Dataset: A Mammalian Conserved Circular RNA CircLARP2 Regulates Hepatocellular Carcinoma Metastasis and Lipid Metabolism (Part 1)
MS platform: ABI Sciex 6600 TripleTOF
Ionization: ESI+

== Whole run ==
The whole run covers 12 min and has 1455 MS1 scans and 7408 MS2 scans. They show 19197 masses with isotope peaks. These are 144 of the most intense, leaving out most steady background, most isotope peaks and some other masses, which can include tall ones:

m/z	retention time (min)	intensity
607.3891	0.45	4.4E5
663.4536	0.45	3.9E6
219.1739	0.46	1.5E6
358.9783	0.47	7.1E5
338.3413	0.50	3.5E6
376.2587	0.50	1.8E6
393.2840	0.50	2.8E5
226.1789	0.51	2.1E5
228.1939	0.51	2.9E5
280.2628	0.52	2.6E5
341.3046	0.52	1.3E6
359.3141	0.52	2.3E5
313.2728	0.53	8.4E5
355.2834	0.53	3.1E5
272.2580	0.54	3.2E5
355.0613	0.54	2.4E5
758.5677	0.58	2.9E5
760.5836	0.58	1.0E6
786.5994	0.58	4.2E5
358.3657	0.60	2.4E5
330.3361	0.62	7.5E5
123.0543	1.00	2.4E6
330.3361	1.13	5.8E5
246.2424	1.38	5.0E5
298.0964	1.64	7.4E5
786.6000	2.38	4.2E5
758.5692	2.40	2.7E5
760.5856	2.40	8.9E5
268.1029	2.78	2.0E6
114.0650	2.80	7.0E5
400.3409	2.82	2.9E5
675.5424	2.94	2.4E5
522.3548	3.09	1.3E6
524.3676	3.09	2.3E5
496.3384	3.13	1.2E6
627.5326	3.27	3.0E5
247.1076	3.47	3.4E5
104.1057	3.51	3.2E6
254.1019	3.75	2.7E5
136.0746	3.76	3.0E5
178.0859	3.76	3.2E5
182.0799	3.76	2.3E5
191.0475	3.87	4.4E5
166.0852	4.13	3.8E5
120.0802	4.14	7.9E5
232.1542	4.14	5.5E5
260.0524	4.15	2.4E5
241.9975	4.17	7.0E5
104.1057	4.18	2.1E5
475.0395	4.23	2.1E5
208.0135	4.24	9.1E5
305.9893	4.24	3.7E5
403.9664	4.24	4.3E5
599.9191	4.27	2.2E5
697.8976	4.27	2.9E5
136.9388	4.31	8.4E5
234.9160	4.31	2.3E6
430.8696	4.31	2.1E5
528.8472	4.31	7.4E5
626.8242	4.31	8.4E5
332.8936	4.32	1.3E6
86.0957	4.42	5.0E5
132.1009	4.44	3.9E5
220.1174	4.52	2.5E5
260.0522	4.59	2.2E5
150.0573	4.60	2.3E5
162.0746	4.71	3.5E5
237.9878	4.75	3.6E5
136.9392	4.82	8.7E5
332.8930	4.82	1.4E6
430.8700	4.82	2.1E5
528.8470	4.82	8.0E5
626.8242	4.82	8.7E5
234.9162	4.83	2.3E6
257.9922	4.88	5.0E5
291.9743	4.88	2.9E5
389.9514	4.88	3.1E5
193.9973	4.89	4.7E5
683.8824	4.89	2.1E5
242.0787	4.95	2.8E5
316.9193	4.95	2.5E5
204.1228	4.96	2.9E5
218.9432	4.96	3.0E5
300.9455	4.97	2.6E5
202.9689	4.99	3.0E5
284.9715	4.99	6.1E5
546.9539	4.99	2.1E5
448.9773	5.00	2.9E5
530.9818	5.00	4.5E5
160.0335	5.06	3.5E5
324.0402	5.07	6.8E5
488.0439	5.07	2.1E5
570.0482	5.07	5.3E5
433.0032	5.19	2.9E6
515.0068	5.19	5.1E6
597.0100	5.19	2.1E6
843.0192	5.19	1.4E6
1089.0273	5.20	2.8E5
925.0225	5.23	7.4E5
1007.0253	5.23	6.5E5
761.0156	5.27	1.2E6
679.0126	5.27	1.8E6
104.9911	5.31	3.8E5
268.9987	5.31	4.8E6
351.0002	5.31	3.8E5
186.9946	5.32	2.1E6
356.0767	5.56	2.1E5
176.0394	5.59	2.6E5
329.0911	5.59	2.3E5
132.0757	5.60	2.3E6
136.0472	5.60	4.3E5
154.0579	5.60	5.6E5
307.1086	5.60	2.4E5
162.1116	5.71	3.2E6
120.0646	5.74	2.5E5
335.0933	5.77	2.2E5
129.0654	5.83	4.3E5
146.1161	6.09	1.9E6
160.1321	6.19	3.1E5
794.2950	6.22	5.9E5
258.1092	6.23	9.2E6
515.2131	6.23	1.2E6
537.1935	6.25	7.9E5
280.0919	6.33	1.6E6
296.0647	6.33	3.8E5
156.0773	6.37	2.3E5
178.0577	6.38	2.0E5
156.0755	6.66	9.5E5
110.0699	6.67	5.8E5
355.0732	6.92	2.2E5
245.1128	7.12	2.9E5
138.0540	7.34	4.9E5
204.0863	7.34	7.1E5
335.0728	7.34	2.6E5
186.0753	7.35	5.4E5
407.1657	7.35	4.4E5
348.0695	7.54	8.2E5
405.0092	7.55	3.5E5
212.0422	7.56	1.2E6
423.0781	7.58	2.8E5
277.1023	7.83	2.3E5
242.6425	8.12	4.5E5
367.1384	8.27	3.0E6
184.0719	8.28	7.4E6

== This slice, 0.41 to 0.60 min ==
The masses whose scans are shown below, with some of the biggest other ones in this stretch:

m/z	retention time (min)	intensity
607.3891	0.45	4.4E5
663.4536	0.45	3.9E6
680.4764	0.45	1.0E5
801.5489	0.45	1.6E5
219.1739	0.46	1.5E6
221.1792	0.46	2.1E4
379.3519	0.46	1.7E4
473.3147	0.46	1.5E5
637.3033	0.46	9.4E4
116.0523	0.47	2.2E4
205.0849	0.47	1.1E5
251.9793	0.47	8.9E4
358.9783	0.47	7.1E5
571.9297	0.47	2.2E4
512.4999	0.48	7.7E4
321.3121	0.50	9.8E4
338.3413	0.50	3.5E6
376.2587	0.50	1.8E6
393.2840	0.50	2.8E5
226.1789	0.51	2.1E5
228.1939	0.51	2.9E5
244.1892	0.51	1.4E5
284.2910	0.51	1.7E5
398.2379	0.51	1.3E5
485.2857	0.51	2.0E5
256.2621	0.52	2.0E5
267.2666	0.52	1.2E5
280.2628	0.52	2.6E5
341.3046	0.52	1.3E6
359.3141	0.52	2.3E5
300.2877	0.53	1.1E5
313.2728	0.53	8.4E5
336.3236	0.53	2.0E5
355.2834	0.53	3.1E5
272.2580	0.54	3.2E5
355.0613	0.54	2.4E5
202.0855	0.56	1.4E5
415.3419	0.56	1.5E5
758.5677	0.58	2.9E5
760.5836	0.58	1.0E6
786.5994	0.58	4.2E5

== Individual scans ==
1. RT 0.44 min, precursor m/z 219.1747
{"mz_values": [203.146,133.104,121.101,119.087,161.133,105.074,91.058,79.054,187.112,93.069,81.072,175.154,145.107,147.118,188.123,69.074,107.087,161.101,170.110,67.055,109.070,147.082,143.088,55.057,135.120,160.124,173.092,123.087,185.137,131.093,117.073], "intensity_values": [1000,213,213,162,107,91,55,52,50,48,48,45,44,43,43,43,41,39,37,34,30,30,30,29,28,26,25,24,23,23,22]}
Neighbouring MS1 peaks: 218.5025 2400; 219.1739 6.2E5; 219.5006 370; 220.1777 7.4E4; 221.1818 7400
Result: By mass alone: 121.101 C9H13+, 79.054 C6H7+.

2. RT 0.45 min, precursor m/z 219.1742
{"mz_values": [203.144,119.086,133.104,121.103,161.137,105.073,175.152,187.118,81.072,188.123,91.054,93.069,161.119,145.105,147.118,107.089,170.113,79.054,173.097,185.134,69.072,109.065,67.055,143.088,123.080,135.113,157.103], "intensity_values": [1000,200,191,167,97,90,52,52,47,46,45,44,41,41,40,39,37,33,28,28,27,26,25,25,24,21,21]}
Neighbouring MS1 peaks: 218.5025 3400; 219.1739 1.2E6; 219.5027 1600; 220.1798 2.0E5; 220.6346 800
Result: Ranked ion formulas (unconfirmed): C15H23O+, score 0.67. Assuming C15H23O+: assigned ions: 203.144 C14H19O+, 119.086 C9H11+, 93.069 C7H9+, 91.054 C7H7+.

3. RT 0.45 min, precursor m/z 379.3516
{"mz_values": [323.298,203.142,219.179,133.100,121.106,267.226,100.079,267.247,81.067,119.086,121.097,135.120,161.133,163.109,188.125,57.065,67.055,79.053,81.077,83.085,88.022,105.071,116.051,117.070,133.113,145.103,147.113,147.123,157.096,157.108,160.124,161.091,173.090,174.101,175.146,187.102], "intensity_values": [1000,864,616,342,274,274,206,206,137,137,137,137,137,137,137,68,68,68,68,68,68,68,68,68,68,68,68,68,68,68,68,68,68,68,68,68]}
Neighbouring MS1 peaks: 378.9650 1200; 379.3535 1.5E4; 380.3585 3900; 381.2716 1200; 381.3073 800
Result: By mass alone: 161.091 C6H13N2O3+, 147.123 C5H15N4O+, 119.086 C9H11+, 117.070 C9H9+, 83.085 C6H11+, 67.055 C5H7+.

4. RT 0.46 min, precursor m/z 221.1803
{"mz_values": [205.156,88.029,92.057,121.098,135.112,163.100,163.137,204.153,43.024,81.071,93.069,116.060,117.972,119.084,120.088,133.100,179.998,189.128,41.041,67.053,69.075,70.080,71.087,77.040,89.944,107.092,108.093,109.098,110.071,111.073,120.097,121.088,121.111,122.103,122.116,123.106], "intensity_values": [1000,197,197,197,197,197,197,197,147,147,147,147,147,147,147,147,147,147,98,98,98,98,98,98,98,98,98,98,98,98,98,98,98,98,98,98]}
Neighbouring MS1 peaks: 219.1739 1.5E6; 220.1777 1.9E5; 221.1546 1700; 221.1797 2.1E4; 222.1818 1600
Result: Neutral losses: NH3 to 204.153. By mass alone: 71.087 C5H11+.

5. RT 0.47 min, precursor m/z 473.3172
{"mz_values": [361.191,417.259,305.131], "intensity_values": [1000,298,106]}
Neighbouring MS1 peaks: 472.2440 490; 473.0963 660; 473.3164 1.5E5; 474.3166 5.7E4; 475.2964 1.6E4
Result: C29H46O3P+; most likely C29H45O3P as [M+H]+. No structure assigned. Class: Benzene and substituted derivatives.
Fragment ions:
  m/z 305.131 C17H22O3P+
  m/z 361.191 C21H30O3P+

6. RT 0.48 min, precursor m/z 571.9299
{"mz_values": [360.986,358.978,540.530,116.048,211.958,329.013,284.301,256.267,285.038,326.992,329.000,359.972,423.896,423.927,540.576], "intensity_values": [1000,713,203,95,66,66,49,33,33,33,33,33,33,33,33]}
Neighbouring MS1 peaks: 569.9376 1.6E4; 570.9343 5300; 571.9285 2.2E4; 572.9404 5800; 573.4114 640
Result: Likely inorganic or metal-containing ion.

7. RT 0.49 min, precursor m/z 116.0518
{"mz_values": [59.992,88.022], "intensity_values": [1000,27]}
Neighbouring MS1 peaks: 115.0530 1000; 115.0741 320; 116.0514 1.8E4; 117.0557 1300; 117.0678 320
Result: Best ion formula, uncertain: C5H10NS+. Some main peaks are unassigned, so the spectrum may be mixed.

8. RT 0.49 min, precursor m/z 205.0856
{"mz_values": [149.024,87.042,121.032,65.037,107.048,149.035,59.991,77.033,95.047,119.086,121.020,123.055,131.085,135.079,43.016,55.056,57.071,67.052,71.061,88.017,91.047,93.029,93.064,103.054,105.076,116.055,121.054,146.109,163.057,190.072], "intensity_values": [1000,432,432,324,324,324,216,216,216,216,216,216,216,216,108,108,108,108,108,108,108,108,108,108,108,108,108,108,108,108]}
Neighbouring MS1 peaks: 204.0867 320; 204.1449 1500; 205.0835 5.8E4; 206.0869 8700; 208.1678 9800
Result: Best ion formula, uncertain: C12H13O3+. Some main peaks are unassigned, so the spectrum may be mixed.

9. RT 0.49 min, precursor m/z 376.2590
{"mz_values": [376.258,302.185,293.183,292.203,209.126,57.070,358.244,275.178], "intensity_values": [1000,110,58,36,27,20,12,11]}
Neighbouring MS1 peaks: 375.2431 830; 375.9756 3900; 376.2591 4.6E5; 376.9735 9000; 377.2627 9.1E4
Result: Likely CC(C)(C)C(=O)Nc1cc(NC(=O)C(C)(C)C)cc(NC(=O)C(C)(C)C)c1 (C21H33N3O3, [M+H]+). Class: Benzene and substituted derivatives.
Fragment ions:
  m/z 57.070 C4H9+ (piece *C(C)(C)C)
  m/z 292.203 C16H26N3O2+ (piece *Nc1cc(NC(=O)C(C)(C)C)cc(NC(=O)C(C)(C)C)c1)
  m/z 293.183 C16H25N2O3+ (C5H9N lost)
  m/z 302.185 C17H24N3O2+ (C4H10O lost)
  m/z 376.258 precursor
Candidates for C21H33N3O3 [M+H]+, with the chance of each:
  CC(C)(C)C(=O)Nc1cc(NC(=O)C(C)(C)C)cc(NC(=O)C(C)(C)C)c1: 0.76
  none of these: 0.24

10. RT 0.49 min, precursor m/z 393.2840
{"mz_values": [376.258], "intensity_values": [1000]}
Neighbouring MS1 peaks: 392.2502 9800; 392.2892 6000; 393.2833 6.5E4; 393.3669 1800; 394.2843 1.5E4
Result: Appears at about the same time as scan 9, and together they fit one molecule, C21H33N3O3, as [M+H]+ there and [M+NH4]+ here. Tentatively CC(C)(C)C(=O)Nc1cc(NC(=O)C(C)(C)C)cc(NC(=O)C(C)(C)C)c1 (C21H33N3O3, [M+NH4]+). Class: Benzene and substituted derivatives.
Fragment ions:
  m/z 376.258 C21H34N3O3+ (NH3 lost)
Candidates for C21H33N3O3 [M+NH4]+, with the chance of each:
  CC(C)(C)C(=O)Nc1cc(NC(=O)C(C)(C)C)cc(NC(=O)C(C)(C)C)c1: 0.60
  none of these: 0.40

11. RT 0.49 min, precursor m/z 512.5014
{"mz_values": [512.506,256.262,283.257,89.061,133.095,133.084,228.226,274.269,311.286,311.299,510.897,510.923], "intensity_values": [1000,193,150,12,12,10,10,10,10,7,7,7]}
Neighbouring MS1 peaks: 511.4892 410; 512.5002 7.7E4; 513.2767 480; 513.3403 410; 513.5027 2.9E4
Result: Best ion formula, uncertain: C32H66NO3+. A better scan would help confirm this.
Fragment ions:
  m/z 256.262 C16H34NO+
  m/z 512.506 precursor

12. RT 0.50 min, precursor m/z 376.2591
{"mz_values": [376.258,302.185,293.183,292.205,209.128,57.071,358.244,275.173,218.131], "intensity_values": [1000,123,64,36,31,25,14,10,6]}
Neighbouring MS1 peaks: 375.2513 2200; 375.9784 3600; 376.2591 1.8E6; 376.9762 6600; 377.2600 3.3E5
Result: Likely CC(C)(C)C(=O)Nc1cc(NC(=O)C(C)(C)C)cc(NC(=O)C(C)(C)C)c1 (C21H33N3O3, [M+H]+). Class: Benzene and substituted derivatives.
Fragment ions:
  m/z 57.071 C4H9+ (piece *C(C)(C)C)
  m/z 209.128 C11H17N2O2+
  m/z 275.173 C16H23N2O2+ (piece *c1cc(NC(=O)C(C)(C)C)cc(NC(=O)C(C)(C)C)c1)
  m/z 293.183 C16H25N2O3+ (C5H9N lost)
  m/z 302.185 C17H24N3O2+ (C4H10O lost)
  m/z 376.258 precursor
Candidates for C21H33N3O3 [M+H]+, with the chance of each:
  CC(C)(C)C(=O)Nc1cc(NC(=O)C(C)(C)C)cc(NC(=O)C(C)(C)C)c1: 0.76
  none of these: 0.24

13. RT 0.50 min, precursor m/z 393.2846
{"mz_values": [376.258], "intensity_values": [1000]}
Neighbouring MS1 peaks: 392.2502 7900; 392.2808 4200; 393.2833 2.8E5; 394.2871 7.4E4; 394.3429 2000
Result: Elutes with scan 9, and together they fit one molecule, C21H33N3O3, as [M+H]+ there and [M+NH4]+ here. So this ion is probably C21H37N4O3+.
Fragment ions:
  m/z 376.258 C21H34N3O3+ (NH3 lost)
Candidates for C21H33N3O3 [M+NH4]+, with the chance of each:
  CC(C)(C)C(=O)Nc1cc(NC(=O)C(C)(C)C)cc(NC(=O)C(C)(C)C)c1: 0.50
  none of these: 0.50

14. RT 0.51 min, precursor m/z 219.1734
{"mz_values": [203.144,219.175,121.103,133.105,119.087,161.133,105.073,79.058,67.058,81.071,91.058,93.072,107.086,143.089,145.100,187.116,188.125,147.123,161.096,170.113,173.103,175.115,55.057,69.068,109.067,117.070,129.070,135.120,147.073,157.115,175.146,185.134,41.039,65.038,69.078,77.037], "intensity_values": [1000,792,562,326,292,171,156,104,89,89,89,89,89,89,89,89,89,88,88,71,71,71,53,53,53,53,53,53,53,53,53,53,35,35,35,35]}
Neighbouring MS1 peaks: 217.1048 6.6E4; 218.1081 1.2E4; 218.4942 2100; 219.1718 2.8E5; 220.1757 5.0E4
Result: Best ion formula, uncertain: C15H23O+. The call may need more than this one scan.

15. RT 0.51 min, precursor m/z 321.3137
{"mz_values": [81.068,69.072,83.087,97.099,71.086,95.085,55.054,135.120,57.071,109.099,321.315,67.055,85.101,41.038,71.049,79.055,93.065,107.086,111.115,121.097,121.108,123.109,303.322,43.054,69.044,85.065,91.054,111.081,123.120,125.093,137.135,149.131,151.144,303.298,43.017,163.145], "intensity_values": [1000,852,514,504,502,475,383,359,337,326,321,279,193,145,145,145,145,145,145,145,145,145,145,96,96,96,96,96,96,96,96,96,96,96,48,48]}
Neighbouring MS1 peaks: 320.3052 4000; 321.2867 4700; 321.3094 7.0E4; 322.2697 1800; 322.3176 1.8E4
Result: Ion formula C22H41O+; adduct and structure open. This ion alone may not settle the call. Some main peaks are unassigned, so the spectrum may be mixed.

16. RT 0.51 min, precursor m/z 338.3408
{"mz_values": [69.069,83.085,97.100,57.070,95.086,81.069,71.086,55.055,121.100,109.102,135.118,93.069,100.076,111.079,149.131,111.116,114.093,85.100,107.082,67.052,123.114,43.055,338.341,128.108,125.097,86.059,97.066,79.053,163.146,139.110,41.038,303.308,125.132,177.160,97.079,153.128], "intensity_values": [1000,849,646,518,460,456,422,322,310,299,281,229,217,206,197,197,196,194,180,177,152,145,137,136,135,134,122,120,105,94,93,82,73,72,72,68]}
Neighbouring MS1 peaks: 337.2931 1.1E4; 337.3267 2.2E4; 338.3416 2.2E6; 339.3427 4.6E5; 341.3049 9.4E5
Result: C22H44NO+; most likely C22H43NO as [M+H]+. No structure assigned. Class: Fatty Acyls.
Fragment ions:
  m/z 41.038 C3H5+
  m/z 43.055 C3H7+
  m/z 55.055 C4H7+
  m/z 57.070 C4H9+
  m/z 69.069 C5H9+
  m/z 71.086 C5H11+
  m/z 79.053 C6H7+
  m/z 81.069 C6H9+
  m/z 83.085 C6H11+
  m/z 85.100 C6H13+
  m/z 86.059 C4H8NO+
  m/z 93.069 C7H9+
  m/z 95.086 C7H11+
  m/z 97.066 C6H9O+
  m/z 97.100 C7H13+
  m/z 100.076 C5H10NO+
  m/z 109.102 C8H13+
  m/z 111.079 C7H11O+
  m/z 111.116 C8H15+
  m/z 114.093 C6H12NO+
  m/z 121.100 C9H13+
  m/z 125.132 C9H17+
  m/z 128.108 C7H14NO+
  m/z 149.131 C11H17+
  m/z 153.128 C10H17O+
  m/z 163.146 C12H19+
  m/z 338.341 precursor

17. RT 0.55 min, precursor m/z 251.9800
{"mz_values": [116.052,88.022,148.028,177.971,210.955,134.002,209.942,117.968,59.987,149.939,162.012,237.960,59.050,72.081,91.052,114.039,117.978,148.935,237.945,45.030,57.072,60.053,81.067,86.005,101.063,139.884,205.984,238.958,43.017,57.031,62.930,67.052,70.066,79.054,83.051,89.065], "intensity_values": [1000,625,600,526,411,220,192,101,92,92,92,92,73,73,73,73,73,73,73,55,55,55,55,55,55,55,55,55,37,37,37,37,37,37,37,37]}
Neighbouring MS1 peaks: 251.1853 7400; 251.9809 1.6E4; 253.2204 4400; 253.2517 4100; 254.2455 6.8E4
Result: Unknown.

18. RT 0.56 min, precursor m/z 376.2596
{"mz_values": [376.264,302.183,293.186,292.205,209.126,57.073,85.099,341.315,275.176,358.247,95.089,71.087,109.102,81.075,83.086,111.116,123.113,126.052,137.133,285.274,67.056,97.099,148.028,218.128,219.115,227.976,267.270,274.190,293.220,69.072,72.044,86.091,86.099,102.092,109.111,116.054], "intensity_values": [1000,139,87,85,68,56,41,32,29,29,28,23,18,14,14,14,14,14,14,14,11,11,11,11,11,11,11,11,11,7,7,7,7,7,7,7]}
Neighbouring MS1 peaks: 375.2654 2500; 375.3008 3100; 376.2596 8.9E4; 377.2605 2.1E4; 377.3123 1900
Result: Neutral losses: H2O to 358.247. By mass alone: 137.133 C10H17+, 111.116 C8H15+, 109.102 C8H13+, 102.092 C5H12NO+, 83.086 C6H11+, 72.044 C3H6NO+. Ranked ion formulas (unconfirmed): C21H34N3O3+, score 0.44.

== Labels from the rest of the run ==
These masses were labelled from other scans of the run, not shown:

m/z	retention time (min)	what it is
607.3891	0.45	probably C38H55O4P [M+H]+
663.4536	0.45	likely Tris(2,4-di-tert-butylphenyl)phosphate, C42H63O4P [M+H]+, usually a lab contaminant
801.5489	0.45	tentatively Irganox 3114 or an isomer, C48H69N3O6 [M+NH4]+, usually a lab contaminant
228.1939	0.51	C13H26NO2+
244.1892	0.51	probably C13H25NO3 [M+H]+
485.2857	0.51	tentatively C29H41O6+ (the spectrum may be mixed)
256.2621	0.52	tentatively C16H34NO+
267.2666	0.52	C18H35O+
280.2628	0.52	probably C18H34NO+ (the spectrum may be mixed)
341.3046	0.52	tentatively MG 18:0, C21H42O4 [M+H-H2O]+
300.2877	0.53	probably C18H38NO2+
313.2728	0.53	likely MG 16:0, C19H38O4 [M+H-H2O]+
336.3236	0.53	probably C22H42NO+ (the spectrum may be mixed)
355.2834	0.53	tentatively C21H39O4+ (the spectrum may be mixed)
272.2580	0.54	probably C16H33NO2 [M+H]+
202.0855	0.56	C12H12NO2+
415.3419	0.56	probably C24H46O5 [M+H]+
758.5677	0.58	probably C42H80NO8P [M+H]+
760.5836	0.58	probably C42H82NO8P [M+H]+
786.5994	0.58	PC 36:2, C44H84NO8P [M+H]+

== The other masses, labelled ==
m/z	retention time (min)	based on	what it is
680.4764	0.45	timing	probably [M+NH4]+ of the molecule that gives 663.4536 (likely Tris(2,4-di-tert-butylphenyl)phosphate), usually a lab contaminant
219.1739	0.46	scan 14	tentatively C15H23O+
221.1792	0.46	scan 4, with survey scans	probably an isotope peak of 219.1739
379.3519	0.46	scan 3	unassigned
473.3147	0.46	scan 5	probably C29H45O3P [M+H]+
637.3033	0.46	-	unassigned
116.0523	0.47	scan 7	tentatively C5H10NS+ (the spectrum may be mixed)
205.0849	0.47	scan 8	tentatively C12H13O3+ (the spectrum may be mixed)
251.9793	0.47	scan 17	unassigned
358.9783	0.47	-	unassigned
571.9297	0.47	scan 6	probably an inorganic or metal-containing ion
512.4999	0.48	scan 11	tentatively C32H66NO3+
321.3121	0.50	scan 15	probably C22H41O+ (the spectrum may be mixed)
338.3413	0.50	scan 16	probably C22H43NO [M+H]+
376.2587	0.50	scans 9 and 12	likely CC(C)(C)C(=O)Nc1cc(NC(=O)C(C)(C)C)cc(NC(=O)C(C)(C)C)c1, C21H33N3O3 [M+H]+, usually a lab contaminant
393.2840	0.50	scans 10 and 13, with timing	probably [M+NH4]+ of the molecule that gives 376.2587 (C21H33N3O3), usually a lab contaminant
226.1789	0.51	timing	probably [M+H-H2O]+ of the molecule that gives 244.1892 (C13H25NO3)
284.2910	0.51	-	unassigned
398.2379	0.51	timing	probably [M+Na]+ of the molecule that gives 376.2587 (C21H33N3O3), usually a lab contaminant
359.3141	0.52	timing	probably [M+H]+ of the molecule that gives 341.3046 (tentatively MG 18:0)
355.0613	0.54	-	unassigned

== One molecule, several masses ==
- At 0.45 min, 2 masses probably come from one molecule, likely Tris(2,4-di-tert-butylphenyl)phosphate (C42H63O4P), usually a lab contaminant: 663.4536 [M+H]+ and 680.4764 [M+NH4]+.
- At 0.50 min, 3 masses probably come from one molecule, likely CC(C)(C)C(=O)Nc1cc(NC(=O)C(C)(C)C)cc(NC(=O)C(C)(C)C)c1 (C21H33N3O3), usually a lab contaminant: 376.2587 [M+H]+, 398.2379 [M+Na]+ and 393.2840 [M+NH4]+.
- At 0.51 min, 2 masses probably come from one molecule, C13H25NO3: 244.1892 [M+H]+ and 226.1789 [M+H-H2O]+.
- At 0.52 min, 2 masses probably come from one molecule, tentatively MG 18:0 (C21H42O4): 341.3046 [M+H-H2O]+ and 359.3141 [M+H]+.